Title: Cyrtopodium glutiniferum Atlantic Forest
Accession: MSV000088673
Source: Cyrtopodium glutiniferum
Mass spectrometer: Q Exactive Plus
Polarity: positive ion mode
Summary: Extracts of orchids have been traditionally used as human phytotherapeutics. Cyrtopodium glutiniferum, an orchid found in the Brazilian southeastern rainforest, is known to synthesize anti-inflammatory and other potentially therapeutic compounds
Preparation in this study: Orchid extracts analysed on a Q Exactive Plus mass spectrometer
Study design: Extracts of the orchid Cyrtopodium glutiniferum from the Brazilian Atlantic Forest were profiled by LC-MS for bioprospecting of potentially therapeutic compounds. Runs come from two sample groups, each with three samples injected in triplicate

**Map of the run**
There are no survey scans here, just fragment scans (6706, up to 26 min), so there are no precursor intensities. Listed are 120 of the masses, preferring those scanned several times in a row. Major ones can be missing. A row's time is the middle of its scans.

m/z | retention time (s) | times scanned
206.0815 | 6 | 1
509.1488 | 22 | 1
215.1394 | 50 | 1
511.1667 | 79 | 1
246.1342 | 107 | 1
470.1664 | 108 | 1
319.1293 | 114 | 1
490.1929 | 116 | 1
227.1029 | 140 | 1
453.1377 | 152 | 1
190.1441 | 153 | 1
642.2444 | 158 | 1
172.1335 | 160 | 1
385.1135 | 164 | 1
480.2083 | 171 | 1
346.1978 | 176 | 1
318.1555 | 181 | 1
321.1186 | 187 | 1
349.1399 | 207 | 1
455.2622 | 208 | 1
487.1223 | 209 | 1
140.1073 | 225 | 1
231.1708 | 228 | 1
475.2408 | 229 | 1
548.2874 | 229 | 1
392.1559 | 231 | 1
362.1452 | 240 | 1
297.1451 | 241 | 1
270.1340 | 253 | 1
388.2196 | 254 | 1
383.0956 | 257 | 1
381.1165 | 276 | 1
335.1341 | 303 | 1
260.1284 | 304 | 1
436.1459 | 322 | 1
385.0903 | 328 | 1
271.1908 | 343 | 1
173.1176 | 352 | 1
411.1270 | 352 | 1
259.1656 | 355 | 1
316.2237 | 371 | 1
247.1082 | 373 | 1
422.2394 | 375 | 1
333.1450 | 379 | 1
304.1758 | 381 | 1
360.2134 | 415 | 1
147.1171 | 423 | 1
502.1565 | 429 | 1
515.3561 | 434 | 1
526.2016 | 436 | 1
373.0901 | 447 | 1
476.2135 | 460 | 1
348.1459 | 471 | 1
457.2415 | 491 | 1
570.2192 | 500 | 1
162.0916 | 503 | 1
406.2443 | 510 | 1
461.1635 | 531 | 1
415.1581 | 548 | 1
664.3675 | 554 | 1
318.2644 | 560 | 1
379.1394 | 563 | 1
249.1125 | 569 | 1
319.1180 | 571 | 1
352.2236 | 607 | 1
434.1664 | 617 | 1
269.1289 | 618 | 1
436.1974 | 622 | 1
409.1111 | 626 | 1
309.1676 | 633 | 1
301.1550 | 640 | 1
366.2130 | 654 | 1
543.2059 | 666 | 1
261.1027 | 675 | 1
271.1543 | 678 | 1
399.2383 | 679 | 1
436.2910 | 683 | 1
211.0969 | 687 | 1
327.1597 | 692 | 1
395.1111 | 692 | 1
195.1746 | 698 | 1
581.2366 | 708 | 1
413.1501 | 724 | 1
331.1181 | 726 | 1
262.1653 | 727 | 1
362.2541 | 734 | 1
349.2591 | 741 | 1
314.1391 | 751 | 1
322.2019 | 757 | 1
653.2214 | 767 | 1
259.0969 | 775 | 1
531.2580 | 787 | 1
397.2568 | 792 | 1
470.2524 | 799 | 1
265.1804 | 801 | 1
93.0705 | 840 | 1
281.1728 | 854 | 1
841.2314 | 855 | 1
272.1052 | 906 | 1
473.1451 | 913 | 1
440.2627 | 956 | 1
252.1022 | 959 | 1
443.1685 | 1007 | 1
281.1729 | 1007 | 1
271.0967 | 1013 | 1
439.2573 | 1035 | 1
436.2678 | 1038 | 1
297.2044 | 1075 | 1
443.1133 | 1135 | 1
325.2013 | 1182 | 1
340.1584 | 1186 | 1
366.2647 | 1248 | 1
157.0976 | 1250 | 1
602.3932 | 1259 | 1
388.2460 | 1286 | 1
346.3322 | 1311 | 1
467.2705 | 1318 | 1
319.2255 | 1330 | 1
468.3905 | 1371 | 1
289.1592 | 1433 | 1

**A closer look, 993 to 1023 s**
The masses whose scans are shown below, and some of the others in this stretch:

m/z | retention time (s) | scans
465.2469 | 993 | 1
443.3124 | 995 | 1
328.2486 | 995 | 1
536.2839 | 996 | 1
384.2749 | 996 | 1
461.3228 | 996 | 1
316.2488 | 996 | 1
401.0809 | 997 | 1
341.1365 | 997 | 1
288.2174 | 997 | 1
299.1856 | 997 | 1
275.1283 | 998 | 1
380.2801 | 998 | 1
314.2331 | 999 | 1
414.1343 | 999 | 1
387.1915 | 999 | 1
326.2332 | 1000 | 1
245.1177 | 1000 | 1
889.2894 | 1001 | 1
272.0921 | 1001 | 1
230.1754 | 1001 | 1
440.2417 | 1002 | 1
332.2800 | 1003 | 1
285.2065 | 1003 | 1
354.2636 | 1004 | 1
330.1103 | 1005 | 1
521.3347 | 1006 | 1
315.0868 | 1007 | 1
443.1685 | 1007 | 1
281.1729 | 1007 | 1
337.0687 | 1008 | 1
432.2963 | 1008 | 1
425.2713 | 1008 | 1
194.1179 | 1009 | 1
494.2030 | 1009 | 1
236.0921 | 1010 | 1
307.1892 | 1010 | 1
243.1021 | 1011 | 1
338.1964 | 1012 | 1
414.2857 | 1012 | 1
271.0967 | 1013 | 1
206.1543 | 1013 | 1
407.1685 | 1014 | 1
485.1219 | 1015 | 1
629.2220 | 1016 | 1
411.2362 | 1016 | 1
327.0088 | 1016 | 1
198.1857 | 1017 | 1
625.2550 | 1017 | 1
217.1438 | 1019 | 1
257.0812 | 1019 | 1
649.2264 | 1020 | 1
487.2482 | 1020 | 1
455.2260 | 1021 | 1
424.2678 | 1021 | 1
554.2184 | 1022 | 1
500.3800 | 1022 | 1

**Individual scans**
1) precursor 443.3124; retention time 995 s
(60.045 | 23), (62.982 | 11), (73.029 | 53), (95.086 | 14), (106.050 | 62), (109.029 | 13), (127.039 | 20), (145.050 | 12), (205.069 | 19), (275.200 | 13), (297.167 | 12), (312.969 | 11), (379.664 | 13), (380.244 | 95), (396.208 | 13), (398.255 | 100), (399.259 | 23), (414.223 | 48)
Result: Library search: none. Candidate ion formulas, none certain: C23H43N2O6+, score 0.62. Top candidate: [M+H]+ of C23H42N2O6. Under C23H43N2O6+: assigned product ions: 398.255 C21H36NO6+, 380.244 C21H34NO5+, 145.050 C6H9O4+, 127.039 C6H7O3+, 109.029 C6H5O2+, 106.050 C3H8NO3+, 95.086 C7H11+, 73.029 C3H5O2+, 60.045 C2H6NO+. Precursor loses C2H7N to 398.255.

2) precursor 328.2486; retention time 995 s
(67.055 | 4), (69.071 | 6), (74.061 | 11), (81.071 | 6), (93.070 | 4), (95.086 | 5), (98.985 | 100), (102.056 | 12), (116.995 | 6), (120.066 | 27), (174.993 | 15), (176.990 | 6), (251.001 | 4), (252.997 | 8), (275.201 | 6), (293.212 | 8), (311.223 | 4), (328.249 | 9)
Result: Best ion formula, uncertain: C18H34NO4+. Some main peaks are unassigned, so the spectrum may be mixed.

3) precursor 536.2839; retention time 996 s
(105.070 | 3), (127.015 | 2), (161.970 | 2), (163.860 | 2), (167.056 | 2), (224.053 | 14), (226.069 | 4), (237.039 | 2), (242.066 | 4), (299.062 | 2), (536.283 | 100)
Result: Best ion formula, uncertain: C26H43NNaO9+. (p = 0.61).
Fragment ions:
- 536.283 C26H43NNaO9+ (precursor)
- 299.062 C10H14NNaO8+•
- 242.066 C8H13NNaO6+
- 167.056 C5H11O6+
- 105.070 C8H9+

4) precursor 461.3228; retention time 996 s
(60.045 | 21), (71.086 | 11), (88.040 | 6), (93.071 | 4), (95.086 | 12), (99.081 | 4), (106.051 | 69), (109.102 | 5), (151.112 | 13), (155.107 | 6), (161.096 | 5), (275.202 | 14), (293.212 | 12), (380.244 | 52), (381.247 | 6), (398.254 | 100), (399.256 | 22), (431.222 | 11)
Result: Best ion formula, uncertain: C23H45N2O7+. (p = 0.69).
Fragment ions:
- 380.244 C21H34NO5+
- 161.096 C11H13O+
- 155.107 C9H15O2+
- 151.112 C10H15O+
- 109.102 C8H13+
- 106.051 C3H8NO3+
- 99.081 C6H11O+
- 95.086 C7H11+
- 93.071 C7H9+
- 88.040 C3H6NO2+
- 71.086 C5H11+
- 60.045 C2H6NO+

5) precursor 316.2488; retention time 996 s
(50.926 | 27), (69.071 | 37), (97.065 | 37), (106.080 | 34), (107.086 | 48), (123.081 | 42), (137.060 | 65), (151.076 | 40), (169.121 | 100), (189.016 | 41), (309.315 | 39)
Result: Best ion formula, uncertain: C17H34NO4+. (p = 0.60).
Fragment ions:
- 151.076 C9H11O2+
- 137.060 C8H9O2+
- 123.081 C8H11O+
- 107.086 C8H11+
- 97.065 C6H9O+
- 69.071 C5H9+

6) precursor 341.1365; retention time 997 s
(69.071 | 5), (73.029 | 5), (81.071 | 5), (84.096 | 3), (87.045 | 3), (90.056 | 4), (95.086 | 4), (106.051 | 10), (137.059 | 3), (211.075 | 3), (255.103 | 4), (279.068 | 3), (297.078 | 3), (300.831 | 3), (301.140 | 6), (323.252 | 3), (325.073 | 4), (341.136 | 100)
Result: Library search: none. No formula scored well. Low-mass fragments fit 106.051 C3H8NO3+, 95.086 C7H11+, 90.056 C3H8NO2+, 81.071 C6H9+, 73.029 C3H5O2+, 69.071 C5H9+.

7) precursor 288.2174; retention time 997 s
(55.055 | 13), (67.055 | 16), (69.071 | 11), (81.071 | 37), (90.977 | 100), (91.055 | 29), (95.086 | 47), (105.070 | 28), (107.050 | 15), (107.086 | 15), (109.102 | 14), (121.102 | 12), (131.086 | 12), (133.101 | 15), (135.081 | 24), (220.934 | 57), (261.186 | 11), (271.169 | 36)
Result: Best ion formula, uncertain: C15H30NO4+. (p = 0.64).
Fragment ions:
- 135.081 C9H11O+
- 133.101 C10H13+
- 131.086 C10H11+
- 121.102 C9H13+
- 109.102 C8H13+ (loss of C7H17NO4)
- 107.086 C8H11+
- 107.050 C7H7O+
- 105.070 C8H9+
- 95.086 C7H11+ (loss of C8H19NO4)
- 91.055 C7H7+
- 81.071 C6H9+
- 69.071 C5H9+
- 67.055 C5H7+
- 55.055 C4H7+

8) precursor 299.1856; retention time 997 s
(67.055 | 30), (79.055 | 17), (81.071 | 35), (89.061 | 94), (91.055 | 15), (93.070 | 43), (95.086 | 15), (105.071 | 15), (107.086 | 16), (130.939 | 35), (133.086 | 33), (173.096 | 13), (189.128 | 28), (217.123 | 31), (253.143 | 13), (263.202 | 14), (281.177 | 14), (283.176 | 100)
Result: Best ion formula, uncertain: C16H27O5+. (p = 0.59).
Fragment ions:
- 217.123 C14H17O2+
- 189.128 C13H17O+
- 133.086 C6H13O3+ (loss of C10H14O2)
- 107.086 C8H11+ (loss of C8H16O5)
- 105.071 C8H9+ (loss of C8H18O5)
- 95.086 C7H11+
- 93.070 C7H9+
- 91.055 C7H7+
- 89.061 C4H9O2+
- 81.071 C6H9+
- 79.055 C6H7+
- 67.055 C5H7+

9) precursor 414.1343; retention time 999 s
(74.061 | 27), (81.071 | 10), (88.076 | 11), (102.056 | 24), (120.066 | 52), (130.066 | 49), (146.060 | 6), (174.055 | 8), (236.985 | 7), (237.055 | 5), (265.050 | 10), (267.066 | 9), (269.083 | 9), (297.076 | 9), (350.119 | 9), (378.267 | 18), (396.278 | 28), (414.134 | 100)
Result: Best ion formula, uncertain: C25H20NO5+.

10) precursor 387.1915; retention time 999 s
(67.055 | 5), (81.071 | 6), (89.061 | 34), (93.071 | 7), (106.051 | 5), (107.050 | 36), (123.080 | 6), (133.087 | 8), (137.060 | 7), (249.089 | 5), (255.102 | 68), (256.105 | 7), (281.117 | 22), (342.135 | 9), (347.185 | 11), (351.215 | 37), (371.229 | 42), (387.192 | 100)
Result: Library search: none. No formula scored well. Precursor loses HCl to 351.215, C2H7N to 342.135. Low-mass fragments fit 133.087 C6H13O3+, 107.050 C7H7O+, 93.071 C7H9+, 89.061 C4H9O2+, 81.071 C6H9+, 67.055 C5H7+. Commonly read as 89.061 (polyethylene glycol unit), though other structures fit.

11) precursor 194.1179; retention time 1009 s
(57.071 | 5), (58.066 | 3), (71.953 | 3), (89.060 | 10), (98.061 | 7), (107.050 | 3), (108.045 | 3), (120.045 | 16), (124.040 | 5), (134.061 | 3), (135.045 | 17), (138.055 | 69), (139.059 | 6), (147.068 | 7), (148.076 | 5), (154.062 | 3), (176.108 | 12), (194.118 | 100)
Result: C11H16NO2+; most likely C11H15NO2 as [M+H]+. No structure assigned. (p = 0.87).
Fragment ions:
- 194.118 C11H16NO2+ (precursor)
- 176.108 C11H14NO+ (loss of H2O)
- 148.076 C9H10NO+ (loss of C2H6O)
- 138.055 C7H8NO2+ (loss of C4H8)
- 135.045 C8H7O2+ (loss of C3H9N)
- 134.061 C8H8NO+ (loss of C3H8O)
- 124.040 C6H6NO2+ (loss of C5H10)
- 120.045 C7H6NO+ (loss of C4H10O)
- 107.050 C7H7O+ (loss of C4H9NO)
- 98.061 C5H8NO+ (loss of C6H8O)
- 58.066 C3H8N+ (loss of C8H8O2)
- 57.071 C4H9+ (loss of C7H7NO2)

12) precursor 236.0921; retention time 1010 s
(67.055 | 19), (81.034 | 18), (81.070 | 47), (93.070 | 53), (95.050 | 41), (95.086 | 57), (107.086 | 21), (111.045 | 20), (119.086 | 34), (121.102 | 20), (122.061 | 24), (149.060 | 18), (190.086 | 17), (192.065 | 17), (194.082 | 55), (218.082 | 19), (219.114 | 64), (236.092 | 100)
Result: The ion is C12H14NO4+. (p = 0.97).
Fragment ions:
- 236.092 C12H14NO4+ (precursor)
- 218.082 C12H12NO3+ (loss of H2O)
- 194.082 C10H12NO3+ (loss of C2H2O)
- 190.086 C11H12NO2+ (loss of CH2O2)
- 149.060 C9H9O2+ (loss of C3H5NO2)
- 122.061 C7H8NO+ (loss of C5H6O3)
- 121.102 C9H13+ (loss of C3HNO4)
- 119.086 C9H11+ (loss of C3H3NO4)
- 111.045 C6H7O2+ (loss of C6H7NO2)
- 107.086 C8H11+ (loss of C4H3NO4)
- 95.086 C7H11+ (loss of C5H3NO4)
- 95.050 C6H7O+ (loss of C6H7NO3)
- 93.070 C7H9+ (loss of C5H5NO4)
- 81.070 C6H9+ (loss of C6H5NO4)
- 81.034 C5H5O+ (loss of C7H9NO3)
- 67.055 C5H7+ (loss of C7H7NO4)

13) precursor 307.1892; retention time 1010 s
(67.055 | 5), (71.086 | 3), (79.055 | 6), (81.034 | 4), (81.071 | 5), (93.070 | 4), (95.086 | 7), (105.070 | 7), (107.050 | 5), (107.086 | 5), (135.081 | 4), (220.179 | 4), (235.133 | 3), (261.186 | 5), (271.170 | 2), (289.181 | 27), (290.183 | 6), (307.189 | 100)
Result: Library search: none. No formula scored well. Precursor loses CH2O2 to 261.186. Low-mass fragments fit 135.081 C9H11O+, 107.086 C8H11+, 107.050 C7H7O+, 105.070 C8H9+, 95.086 C7H11+, 93.070 C7H9+, 81.071 C6H9+, 81.034 C5H5O+, 79.055 C6H7+, 71.086 C5H11+, 67.055 C5H7+.

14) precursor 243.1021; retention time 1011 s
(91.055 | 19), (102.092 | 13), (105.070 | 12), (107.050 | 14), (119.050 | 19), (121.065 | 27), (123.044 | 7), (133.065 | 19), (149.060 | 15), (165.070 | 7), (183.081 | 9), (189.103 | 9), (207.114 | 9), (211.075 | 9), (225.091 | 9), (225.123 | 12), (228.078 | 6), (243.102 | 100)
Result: Tentatively 3-[(E)-2-(3-hydroxyphenyl)ethenyl]-5-methoxyphenol, COc1cc(O)cc(C=Cc2cccc(O)c2)c1 or a related isomer (C15H14O3, [M+H]+). (p = 0.61).
Fragment ions:
- 243.102 C15H15O3+ (precursor)
- 183.081 C13H11O+ (loss of C2H4O2)
- 165.070 C13H9+ (loss of C2H6O3)
- 149.060 C9H9O2+ (loss of C6H6O)
- 133.065 C9H9O+ (loss of C6H6O2)
- 123.044 C7H7O2+ (loss of C8H8O)
- 121.065 C8H9O+ (loss of C7H6O2)
- 119.050 C8H7O+ (loss of C7H8O2)
- 107.050 C7H7O+ (loss of C8H8O2)
- 105.070 C8H9+ (loss of C7H6O3)
- 91.055 C7H7+ (loss of C8H8O3)

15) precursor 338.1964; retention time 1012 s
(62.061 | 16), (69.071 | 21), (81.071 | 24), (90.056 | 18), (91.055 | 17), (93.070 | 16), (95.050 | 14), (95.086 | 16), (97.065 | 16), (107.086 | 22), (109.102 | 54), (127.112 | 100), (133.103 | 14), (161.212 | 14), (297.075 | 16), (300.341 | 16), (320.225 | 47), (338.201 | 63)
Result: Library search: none. No formula scored well. Low-mass fragments fit 127.112 C8H15O+, 109.102 C8H13+, 107.086 C8H11+, 97.065 C6H9O+, 95.086 C7H11+, 95.050 C6H7O+, 93.070 C7H9+, 91.055 C7H7+, 90.056 C3H8NO2+, 81.071 C6H9+, 69.071 C5H9+. Commonly read as 91.055 (benzyl or tropylium), though other structures fit.

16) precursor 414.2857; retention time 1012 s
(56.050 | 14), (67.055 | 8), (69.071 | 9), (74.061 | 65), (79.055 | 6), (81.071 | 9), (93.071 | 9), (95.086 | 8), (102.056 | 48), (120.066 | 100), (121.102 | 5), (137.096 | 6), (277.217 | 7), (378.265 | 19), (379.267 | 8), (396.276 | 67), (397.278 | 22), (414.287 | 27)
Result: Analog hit: FA 16:1 amide of homoserine | [M+H]+ | delta +58.0055 | +C2H2O2. 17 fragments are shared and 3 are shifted. Ion C22H40NO6+, neutral C22H39NO6. Treat the relationship as a lead only.
Fragment ions:
- 414.287 C22H40NO6+ (precursor)
- 396.276 C22H38NO5+ (loss of H2O)
- 378.265 C22H36NO4+ (loss of 2 H2O)
- 277.217 C18H29O2+ (loss of C4H11NO4)
- 121.102 C9H13+
- 120.066 C4H10NO3+
- 102.056 C4H8NO2+
- 95.086 C7H11+
- 93.071 C7H9+
- 81.071 C6H9+
- 79.055 C6H7+
- 74.061 C3H8NO+
- 69.071 C5H9+
- 67.055 C5H7+
- 56.050 C3H6N+

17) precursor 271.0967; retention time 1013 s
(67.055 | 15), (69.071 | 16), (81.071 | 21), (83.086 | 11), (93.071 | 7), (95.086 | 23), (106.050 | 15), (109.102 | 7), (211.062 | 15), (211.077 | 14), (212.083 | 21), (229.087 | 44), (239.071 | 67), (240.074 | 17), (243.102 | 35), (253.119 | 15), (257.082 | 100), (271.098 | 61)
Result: The ion is C16H15O4+. (p = 0.99).
Fragment ions:
- 271.098 C16H15O4+ (precursor)
- 257.082 C15H13O4+ (loss of CH2)
- 243.102 C15H15O3+ (loss of CO)
- 239.071 C15H11O3+ (loss of CH4O)
- 229.087 C14H13O3+ (loss of C2H2O)
- 211.077 C14H11O2+ (loss of C2H4O2)
- 93.071 C7H9+ (loss of C9H6O4)
- 81.071 C6H9+ (loss of C10H6O4)
- 69.071 C5H9+
- 67.055 C5H7+

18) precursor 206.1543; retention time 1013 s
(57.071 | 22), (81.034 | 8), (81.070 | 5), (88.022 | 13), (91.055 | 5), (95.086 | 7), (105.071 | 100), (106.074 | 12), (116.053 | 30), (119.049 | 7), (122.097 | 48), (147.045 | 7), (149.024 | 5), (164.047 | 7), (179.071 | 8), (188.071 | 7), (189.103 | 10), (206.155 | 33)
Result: C13H20NO+; most likely C13H19NO as [M+H]+. No structure assigned. (p = 0.99).
Fragment ions:
- 206.155 C13H20NO+ (precursor)
- 122.097 C8H12N+ (loss of C5H8O)
- 119.049 C8H7O+ (loss of C5H13N)
- 105.071 C8H9+ (loss of C5H11NO)
- 95.086 C7H11+ (loss of C6H9NO)
- 91.055 C7H7+ (loss of C6H13NO)
- 81.070 C6H9+ (loss of C7H11NO)
- 81.034 C5H5O+ (loss of C8H15N)
- 57.071 C4H9+ (loss of C9H11NO)

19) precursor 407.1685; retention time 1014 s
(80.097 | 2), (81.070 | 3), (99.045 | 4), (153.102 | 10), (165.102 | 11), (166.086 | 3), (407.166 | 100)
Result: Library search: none. No formula scored well. Low-mass fragments fit 99.045 C5H7O2+, 81.070 C6H9+.

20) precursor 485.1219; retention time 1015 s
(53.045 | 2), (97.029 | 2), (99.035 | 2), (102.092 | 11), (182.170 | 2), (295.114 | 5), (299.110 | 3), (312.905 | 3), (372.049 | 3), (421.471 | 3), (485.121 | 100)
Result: The ion is C23H26KO9+. This ion alone may not settle the call.

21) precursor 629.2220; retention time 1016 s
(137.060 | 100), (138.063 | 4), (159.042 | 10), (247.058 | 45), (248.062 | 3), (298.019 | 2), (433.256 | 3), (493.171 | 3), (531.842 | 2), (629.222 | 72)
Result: C30H38NaO13+; most likely C30H38O13 as [M+Na]+. No structure assigned. (p = 0.98).
Fragment ions:
- 629.222 C30H38NaO13+ (precursor)
- 159.042 C8H8NaO2+
- 137.060 C8H9O2+

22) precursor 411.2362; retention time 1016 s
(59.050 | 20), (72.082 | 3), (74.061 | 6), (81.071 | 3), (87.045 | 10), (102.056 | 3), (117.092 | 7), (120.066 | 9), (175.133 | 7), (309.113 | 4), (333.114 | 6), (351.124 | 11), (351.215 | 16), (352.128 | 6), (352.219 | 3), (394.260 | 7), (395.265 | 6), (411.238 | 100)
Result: C20H36NaO7+; most likely C20H36O7 as [M+Na]+. No structure assigned.

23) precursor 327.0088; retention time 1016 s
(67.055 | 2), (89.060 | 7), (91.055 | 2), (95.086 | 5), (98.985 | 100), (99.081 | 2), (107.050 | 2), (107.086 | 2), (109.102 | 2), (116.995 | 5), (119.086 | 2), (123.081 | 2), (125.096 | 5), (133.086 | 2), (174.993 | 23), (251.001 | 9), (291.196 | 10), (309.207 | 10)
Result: Best ion formula, uncertain: C9H19Cl3O4P+.

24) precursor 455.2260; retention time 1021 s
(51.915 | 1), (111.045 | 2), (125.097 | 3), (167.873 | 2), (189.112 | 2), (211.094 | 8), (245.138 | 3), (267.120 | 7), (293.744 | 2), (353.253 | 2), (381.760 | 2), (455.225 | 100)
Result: Best ion formula, uncertain: C21H36NaO9+.
Fragment ions:
- 455.225 C21H36NaO9+ (precursor)
- 245.138 C10H22NaO5+
- 211.094 C9H16NaO4+
- 189.112 C9H17O4+
- 125.097 C8H13O+
- 111.045 C6H7O2+

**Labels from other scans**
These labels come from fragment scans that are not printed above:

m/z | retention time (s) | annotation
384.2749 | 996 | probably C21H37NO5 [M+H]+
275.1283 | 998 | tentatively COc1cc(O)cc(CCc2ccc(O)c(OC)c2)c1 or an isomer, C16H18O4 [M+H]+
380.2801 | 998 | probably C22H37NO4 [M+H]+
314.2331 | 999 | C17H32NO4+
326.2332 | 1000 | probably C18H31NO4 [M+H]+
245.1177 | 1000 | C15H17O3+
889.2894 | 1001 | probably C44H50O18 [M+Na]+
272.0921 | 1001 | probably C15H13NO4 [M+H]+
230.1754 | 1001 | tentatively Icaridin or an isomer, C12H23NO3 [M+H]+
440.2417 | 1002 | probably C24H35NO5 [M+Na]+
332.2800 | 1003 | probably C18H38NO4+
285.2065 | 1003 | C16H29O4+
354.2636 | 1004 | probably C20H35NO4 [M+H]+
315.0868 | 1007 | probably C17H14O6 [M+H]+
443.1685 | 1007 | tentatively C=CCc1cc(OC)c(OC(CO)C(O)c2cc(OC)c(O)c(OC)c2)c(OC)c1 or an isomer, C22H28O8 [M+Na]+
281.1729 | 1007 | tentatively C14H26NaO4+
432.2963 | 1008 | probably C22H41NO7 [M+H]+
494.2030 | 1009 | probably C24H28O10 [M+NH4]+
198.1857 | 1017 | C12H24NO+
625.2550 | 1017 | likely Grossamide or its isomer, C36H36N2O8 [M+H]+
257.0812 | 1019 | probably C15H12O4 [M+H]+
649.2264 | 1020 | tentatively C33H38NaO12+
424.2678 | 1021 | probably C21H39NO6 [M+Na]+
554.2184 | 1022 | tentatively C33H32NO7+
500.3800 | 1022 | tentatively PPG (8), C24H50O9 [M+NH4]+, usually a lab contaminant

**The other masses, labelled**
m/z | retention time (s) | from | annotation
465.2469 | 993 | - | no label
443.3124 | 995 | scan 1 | no label
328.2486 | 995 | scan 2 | tentatively C18H34NO4+ (the spectrum may be mixed)
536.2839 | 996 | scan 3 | tentatively C26H43NNaO9+
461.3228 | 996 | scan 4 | tentatively C23H45N2O7+
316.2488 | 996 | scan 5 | tentatively C17H34NO4+
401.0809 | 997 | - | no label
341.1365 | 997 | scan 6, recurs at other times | no label (perhaps background, or a peak's tail)
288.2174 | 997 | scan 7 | tentatively C15H30NO4+
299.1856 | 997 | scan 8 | tentatively C16H27O5+
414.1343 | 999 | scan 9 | tentatively C25H20NO5+
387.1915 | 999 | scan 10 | no label
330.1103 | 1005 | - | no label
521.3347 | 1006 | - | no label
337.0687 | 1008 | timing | probably [M+Na]+ of the molecule that gives 315.0868 (C17H14O6)
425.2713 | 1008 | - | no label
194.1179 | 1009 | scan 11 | probably C11H15NO2 [M+H]+
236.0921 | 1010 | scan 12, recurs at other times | C12H14NO4+ (perhaps background, or a peak's tail)
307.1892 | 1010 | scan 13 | no label
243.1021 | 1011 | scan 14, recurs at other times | tentatively 3-[(E)-2-(3-hydroxyphenyl)ethenyl]-5-methoxyphenol or an isomer, C15H14O3 [M+H]+ (perhaps background, or a peak's tail)
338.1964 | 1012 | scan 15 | no label
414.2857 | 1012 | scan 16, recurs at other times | probably C22H39NO6 [M+H]+ (perhaps background, or a peak's tail)
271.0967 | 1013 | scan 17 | C16H15O4+
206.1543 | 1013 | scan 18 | probably C13H19NO [M+H]+
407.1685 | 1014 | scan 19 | no label
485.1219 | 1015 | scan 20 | probably C23H26KO9+
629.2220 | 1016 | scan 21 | probably C30H38O13 [M+Na]+
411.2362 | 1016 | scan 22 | probably C20H36O7 [M+Na]+
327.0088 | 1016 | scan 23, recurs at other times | tentatively C9H19Cl3O4P+ (perhaps background, or a peak's tail)
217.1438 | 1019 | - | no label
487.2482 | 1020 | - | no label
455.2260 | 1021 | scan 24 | tentatively C21H36NaO9+

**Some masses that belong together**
- At 1007 s, 2 masses probably come from one molecule, C17H14O6: 315.0868 [M+H]+ and 337.0687 [M+Na]+.